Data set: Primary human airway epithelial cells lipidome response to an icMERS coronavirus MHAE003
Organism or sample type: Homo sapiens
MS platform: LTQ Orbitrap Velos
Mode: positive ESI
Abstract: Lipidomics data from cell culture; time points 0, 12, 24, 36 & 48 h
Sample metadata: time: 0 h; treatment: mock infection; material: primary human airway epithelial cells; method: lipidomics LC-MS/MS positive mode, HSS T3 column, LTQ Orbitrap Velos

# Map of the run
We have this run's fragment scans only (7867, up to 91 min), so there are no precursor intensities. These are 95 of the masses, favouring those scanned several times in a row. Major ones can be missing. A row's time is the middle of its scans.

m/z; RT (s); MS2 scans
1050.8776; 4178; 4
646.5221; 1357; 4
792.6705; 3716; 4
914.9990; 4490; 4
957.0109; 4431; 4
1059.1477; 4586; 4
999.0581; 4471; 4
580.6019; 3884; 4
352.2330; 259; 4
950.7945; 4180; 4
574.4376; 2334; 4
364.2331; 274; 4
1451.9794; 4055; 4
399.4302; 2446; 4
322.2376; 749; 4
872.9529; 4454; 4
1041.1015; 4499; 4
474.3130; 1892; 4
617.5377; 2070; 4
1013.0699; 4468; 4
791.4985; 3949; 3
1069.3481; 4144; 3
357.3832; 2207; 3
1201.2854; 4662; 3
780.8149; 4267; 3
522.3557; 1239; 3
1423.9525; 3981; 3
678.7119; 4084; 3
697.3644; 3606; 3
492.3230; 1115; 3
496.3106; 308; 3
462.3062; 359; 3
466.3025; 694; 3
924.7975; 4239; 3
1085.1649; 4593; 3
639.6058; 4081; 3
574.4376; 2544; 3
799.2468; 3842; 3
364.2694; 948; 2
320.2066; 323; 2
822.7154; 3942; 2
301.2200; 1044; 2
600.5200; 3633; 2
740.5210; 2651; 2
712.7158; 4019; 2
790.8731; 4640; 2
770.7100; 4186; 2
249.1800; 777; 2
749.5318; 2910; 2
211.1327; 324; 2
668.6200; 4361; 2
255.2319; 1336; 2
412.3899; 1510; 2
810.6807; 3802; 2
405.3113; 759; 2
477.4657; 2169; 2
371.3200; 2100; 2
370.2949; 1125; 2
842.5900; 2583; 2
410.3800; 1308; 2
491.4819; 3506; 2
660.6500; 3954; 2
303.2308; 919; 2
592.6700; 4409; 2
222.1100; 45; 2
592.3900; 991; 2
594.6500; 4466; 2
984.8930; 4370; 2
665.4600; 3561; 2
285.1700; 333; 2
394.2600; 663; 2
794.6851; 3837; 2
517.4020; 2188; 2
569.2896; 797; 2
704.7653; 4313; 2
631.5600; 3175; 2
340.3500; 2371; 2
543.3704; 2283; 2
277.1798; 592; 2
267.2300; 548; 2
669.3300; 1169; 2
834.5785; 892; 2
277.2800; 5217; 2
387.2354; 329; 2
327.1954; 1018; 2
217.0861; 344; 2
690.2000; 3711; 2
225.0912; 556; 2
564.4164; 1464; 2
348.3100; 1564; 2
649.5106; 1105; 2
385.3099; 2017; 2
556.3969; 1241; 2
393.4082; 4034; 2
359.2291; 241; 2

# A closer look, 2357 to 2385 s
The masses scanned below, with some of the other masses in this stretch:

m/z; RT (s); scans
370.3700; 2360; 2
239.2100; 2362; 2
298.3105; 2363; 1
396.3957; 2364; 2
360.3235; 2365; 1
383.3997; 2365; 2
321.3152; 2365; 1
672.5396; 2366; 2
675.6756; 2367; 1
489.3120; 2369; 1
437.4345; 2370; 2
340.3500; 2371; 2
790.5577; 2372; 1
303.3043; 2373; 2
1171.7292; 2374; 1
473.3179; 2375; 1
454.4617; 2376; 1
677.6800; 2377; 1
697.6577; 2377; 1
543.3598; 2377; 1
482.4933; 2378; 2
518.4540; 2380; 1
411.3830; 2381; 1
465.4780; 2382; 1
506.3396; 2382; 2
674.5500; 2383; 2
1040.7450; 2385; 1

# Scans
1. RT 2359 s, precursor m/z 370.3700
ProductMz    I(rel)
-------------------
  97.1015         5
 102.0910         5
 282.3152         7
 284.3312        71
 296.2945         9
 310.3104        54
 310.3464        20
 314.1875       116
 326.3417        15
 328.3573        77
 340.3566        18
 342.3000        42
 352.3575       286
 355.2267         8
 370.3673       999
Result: Ion formula probably C23H48NO2+.
Assigned peaks: 370.3673 precursor; 352.3575 C23H46NO+ (H2O lost); 340.3566 C22H46NO+ (CH2O lost); 328.3573 C21H46NO+ (C2H2O lost); 326.3417 C21H44NO+ (C2H4O lost); 310.3464 C21H44N+ (C2H4O2 lost); 310.3104 C20H40NO+ (C3H8O lost); 284.3312 C19H42N+ (C4H6O2 lost)

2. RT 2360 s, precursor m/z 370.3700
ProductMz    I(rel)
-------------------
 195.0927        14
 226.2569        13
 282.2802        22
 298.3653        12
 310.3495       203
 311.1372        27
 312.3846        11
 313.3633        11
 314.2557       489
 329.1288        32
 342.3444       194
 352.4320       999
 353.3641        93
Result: Ion formula probably C23H48NO2+. A better scan would help confirm this. Some main peaks are unassigned, so the spectrum may be mixed.

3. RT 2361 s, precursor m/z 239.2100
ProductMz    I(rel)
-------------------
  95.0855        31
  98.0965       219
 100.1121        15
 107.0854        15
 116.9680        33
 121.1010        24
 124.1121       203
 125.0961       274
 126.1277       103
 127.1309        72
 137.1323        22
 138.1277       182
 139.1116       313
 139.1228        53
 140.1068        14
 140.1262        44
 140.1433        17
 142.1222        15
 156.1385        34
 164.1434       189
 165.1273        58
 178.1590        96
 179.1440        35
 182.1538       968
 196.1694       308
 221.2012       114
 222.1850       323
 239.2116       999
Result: C14H27N2O+; most likely C14H26N2O as [M+H]+. No structure assigned.
Assigned peaks: 239.2116 precursor; 222.1850 C14H24NO+ (NH3 lost); 221.2012 C14H25N2+ (H2O lost); 196.1694 C12H22NO+ (C2H5N lost); 182.1538 C11H20NO+ (C3H7N lost); 178.1590 C12H20N+ (C2H7NO lost); 165.1273 C11H17O+ (C3H10N2 lost); 164.1434 C11H18N+ (C3H9NO lost); 139.1228 C8H15N2+ (C6H12O lost); 139.1116 C9H15O+ (C5H12N2 lost); 138.1277 C9H16N+ (C5H11NO lost); 126.1277 C8H16N+ (C6H11NO lost); 125.0961 C8H13O+ (C6H14N2 lost); 124.1121 C8H14N+ (C6H13NO lost); 98.0965 C6H12N+ (C8H15NO lost)

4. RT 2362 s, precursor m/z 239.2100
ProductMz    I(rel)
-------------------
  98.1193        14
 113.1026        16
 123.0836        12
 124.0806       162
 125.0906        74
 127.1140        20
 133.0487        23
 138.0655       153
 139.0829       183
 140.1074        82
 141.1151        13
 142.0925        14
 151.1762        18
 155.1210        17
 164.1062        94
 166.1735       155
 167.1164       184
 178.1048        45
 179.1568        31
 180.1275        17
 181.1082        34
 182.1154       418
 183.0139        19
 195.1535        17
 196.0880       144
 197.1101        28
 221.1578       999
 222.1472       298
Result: The ion is C14H27N2O+. A better scan would help confirm this. Some main peaks are unassigned, so the spectrum may be mixed.

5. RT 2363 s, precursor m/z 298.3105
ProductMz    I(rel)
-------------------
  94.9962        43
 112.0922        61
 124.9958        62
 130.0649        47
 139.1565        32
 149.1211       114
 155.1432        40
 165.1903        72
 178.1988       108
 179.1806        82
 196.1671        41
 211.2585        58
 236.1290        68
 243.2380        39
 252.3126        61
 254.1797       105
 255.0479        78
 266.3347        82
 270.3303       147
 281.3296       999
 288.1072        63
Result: Ion formula probably C19H40NO+. Some main peaks are unassigned, so the spectrum may be mixed.

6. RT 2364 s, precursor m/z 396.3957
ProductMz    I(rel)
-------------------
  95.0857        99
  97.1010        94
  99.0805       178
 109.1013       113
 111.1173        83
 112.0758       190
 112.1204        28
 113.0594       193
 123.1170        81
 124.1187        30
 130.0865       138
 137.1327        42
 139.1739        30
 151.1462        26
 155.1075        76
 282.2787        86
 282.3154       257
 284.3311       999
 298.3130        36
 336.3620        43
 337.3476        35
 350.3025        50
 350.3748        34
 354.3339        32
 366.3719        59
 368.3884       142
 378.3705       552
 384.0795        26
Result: Fragments with one fitting formula: 155.1075 C9H15O2+, 123.1170 C9H15+, 111.1173 C8H15+, 109.1013 C8H13+, 97.1010 C7H13+, 95.0857 C7H11+.

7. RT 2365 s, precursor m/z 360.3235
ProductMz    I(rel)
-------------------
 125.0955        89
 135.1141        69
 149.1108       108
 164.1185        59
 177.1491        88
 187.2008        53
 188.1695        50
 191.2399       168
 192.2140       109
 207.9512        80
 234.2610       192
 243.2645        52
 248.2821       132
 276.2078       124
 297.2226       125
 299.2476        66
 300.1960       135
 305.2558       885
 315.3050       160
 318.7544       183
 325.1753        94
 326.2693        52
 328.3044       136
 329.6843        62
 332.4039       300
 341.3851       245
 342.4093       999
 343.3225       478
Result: Ion formula probably C22H43NNaO+. Another ion of the same compound would help confirm this.

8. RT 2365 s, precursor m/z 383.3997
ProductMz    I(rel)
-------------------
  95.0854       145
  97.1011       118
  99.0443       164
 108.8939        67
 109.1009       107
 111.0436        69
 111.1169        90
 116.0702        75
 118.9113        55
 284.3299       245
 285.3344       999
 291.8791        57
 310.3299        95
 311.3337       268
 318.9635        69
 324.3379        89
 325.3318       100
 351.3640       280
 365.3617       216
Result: The ion is C24H51N2O+. A better scan would help confirm this.

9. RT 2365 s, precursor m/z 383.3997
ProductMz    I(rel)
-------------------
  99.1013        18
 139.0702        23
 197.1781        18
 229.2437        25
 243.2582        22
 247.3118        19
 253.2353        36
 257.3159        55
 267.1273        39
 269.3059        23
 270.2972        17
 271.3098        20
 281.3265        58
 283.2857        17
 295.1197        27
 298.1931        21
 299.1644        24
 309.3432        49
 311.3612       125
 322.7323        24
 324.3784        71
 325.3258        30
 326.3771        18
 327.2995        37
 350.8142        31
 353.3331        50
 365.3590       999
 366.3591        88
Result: The ion is C24H51N2O+. A better scan would help confirm this. Some main peaks are unassigned, so the spectrum may be mixed.

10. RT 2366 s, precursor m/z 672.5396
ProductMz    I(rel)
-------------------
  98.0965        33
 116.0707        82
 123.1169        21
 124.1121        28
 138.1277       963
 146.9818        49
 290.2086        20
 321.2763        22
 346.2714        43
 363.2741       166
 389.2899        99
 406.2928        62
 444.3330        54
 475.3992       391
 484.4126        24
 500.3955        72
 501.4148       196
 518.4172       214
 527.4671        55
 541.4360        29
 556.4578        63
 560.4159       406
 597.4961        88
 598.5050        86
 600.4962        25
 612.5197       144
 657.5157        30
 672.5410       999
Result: Reads as inorganic or metal-containing ion. A better scan would help confirm this.

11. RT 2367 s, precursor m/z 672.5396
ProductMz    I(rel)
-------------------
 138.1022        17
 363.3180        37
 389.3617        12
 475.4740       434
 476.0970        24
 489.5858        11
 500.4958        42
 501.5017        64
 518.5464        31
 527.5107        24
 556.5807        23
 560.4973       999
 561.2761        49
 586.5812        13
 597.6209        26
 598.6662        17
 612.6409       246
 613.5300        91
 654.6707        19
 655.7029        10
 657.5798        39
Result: Reads as inorganic or metal-containing ion. A better scan would help confirm this.

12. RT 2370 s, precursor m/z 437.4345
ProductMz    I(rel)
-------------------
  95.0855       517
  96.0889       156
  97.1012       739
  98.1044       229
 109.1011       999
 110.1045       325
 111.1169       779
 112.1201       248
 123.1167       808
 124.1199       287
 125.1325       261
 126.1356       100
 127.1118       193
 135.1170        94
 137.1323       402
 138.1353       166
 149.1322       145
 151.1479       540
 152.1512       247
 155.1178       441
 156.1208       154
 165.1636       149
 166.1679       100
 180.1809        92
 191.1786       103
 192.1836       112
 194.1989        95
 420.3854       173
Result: Ion formula probably C29H57O2+.
Assigned peaks: 191.1786 C14H23+; 165.1636 C12H21+; 151.1479 C11H19+; 149.1322 C11H17+; 137.1323 C10H17+; 135.1170 C10H15+; 127.1118 C8H15O+; 125.1325 C9H17+; 123.1167 C9H15+; 111.1169 C8H15+; 109.1011 C8H13+; 97.1012 C7H13+; 95.0855 C7H11+

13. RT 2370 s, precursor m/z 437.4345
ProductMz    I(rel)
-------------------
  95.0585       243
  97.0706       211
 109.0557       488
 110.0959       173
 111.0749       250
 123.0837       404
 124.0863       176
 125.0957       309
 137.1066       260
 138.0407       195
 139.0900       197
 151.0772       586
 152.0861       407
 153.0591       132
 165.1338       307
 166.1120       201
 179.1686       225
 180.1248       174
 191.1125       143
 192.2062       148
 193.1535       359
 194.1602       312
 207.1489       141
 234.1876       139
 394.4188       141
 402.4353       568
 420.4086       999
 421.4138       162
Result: Ion formula probably C29H57O2+. A better scan would help confirm this. Some main peaks are unassigned, so the spectrum may be mixed.

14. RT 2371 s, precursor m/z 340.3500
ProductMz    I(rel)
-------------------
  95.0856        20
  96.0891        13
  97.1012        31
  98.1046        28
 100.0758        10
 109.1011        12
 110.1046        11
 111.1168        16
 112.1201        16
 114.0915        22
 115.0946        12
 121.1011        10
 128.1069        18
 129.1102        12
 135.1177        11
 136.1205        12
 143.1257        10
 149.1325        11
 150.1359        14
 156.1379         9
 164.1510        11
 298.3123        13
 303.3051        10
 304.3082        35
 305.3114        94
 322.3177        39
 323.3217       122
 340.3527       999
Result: Fragments with one fitting formula: 135.1177 C10H15+, 121.1011 C9H13+, 111.1168 C8H15+, 109.1011 C8H13+, 97.1012 C7H13+, 95.0856 C7H11+.

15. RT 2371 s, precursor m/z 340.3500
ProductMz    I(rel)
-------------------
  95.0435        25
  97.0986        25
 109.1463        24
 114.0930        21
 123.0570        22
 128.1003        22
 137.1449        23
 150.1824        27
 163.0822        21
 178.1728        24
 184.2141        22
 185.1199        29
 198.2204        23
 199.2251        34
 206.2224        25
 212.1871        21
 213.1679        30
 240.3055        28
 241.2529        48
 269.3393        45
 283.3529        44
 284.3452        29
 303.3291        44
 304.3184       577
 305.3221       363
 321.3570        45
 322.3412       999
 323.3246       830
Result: Mass differences fit NH3 to 323.3246, H2O to 322.3412.

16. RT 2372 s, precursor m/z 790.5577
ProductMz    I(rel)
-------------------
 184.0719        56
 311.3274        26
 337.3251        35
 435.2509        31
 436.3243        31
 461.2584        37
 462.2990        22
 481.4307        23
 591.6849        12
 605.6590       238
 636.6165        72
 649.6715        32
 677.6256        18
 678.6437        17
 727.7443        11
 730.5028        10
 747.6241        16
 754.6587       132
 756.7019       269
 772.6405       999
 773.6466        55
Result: Ion formula probably C42H81NO10P+. Some main peaks are unassigned, so the spectrum may be mixed.

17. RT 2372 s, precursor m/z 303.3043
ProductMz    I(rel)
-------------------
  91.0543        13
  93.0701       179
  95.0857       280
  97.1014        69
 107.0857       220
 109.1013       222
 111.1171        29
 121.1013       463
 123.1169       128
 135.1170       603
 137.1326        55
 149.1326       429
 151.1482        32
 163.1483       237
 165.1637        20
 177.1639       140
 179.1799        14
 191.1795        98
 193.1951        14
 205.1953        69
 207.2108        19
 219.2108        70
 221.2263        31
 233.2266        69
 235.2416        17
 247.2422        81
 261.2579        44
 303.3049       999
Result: The ion is C22H39+.
Possible structures for C22H38 [M+H]+ (probability): CCC=CCC=CCC=CCC=CCCCCCCCCC (in silico), p=11%; something else, p=89%
Assigned peaks: 303.3049 precursor; 261.2579 C19H33+ (C3H6 lost); 247.2422 C18H31+ (C4H8 lost); 233.2266 C17H29+ (C5H10 lost); 221.2263 C16H29+ (C6H10 lost); 219.2108 C16H27+ (C6H12 lost); 205.1953 C15H25+ (C7H14 lost); 191.1795 C14H23+ (C8H16 lost); 177.1639 C13H21+ (C9H18 lost); 163.1483 C12H19+ (C10H20 lost); 151.1482 C11H19+ (C11H20 lost); 149.1326 C11H17+ (C11H22 lost); 137.1326 C10H17+ (C12H22 lost); 135.1170 C10H15+ (C12H24 lost); 123.1169 C9H15+ (C13H24 lost); 121.1013 C9H13+ (C13H26 lost); 111.1171 C8H15+ (C14H24 lost); 109.1013 C8H13+ (C14H26 lost); 107.0857 C8H11+ (C14H28 lost); 97.1014 C7H13+; 95.0857 C7H11+; 93.0701 C7H9+

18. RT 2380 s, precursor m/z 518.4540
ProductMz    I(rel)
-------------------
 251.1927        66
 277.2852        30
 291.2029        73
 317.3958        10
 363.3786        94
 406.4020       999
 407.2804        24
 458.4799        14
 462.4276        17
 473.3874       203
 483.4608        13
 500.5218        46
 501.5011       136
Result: Ranked ion formulas (unconfirmed): C33H60NO3+ 0.37.

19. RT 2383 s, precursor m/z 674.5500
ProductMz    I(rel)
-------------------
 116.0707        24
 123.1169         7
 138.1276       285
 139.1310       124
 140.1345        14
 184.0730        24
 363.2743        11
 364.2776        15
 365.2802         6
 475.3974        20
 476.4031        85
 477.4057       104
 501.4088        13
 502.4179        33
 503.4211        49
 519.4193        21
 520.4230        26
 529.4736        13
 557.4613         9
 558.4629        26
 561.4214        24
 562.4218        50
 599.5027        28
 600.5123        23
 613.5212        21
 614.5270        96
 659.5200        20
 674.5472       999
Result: Mass differences fit C2H4O2 to 614.5270. Fragments with one fitting formula: 138.1276 C9H16N+, 116.0707 C5H10NO2+.

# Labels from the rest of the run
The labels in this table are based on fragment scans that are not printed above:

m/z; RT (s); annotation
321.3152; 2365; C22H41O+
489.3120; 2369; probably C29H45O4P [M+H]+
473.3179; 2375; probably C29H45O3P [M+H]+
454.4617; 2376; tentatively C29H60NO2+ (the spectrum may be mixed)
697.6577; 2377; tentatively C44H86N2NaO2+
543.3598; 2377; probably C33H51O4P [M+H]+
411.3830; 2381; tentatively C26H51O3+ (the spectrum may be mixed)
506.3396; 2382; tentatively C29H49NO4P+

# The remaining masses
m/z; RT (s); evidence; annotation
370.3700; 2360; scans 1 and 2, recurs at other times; tentatively C23H48NO2+ (perhaps background, or a peak's tail)
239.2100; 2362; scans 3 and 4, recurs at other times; probably C14H26N2O [M+H]+ (perhaps background, or a peak's tail)
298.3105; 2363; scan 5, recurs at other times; tentatively C19H40NO+ (the spectrum may be mixed) (perhaps background, or a peak's tail)
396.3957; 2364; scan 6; unlabelled
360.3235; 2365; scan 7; tentatively C22H43NNaO+
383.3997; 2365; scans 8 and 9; probably C24H51N2O+
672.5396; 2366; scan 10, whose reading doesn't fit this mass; unlabelled
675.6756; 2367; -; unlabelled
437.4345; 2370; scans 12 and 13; tentatively C29H57O2+
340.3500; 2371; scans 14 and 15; unlabelled
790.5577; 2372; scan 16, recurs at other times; tentatively C42H81NO10P+ (the spectrum may be mixed) (perhaps background, or a peak's tail)
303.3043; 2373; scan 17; C22H39+
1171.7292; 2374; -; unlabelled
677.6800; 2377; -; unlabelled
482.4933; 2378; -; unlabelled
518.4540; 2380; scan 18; unlabelled
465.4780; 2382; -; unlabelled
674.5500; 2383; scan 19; unlabelled
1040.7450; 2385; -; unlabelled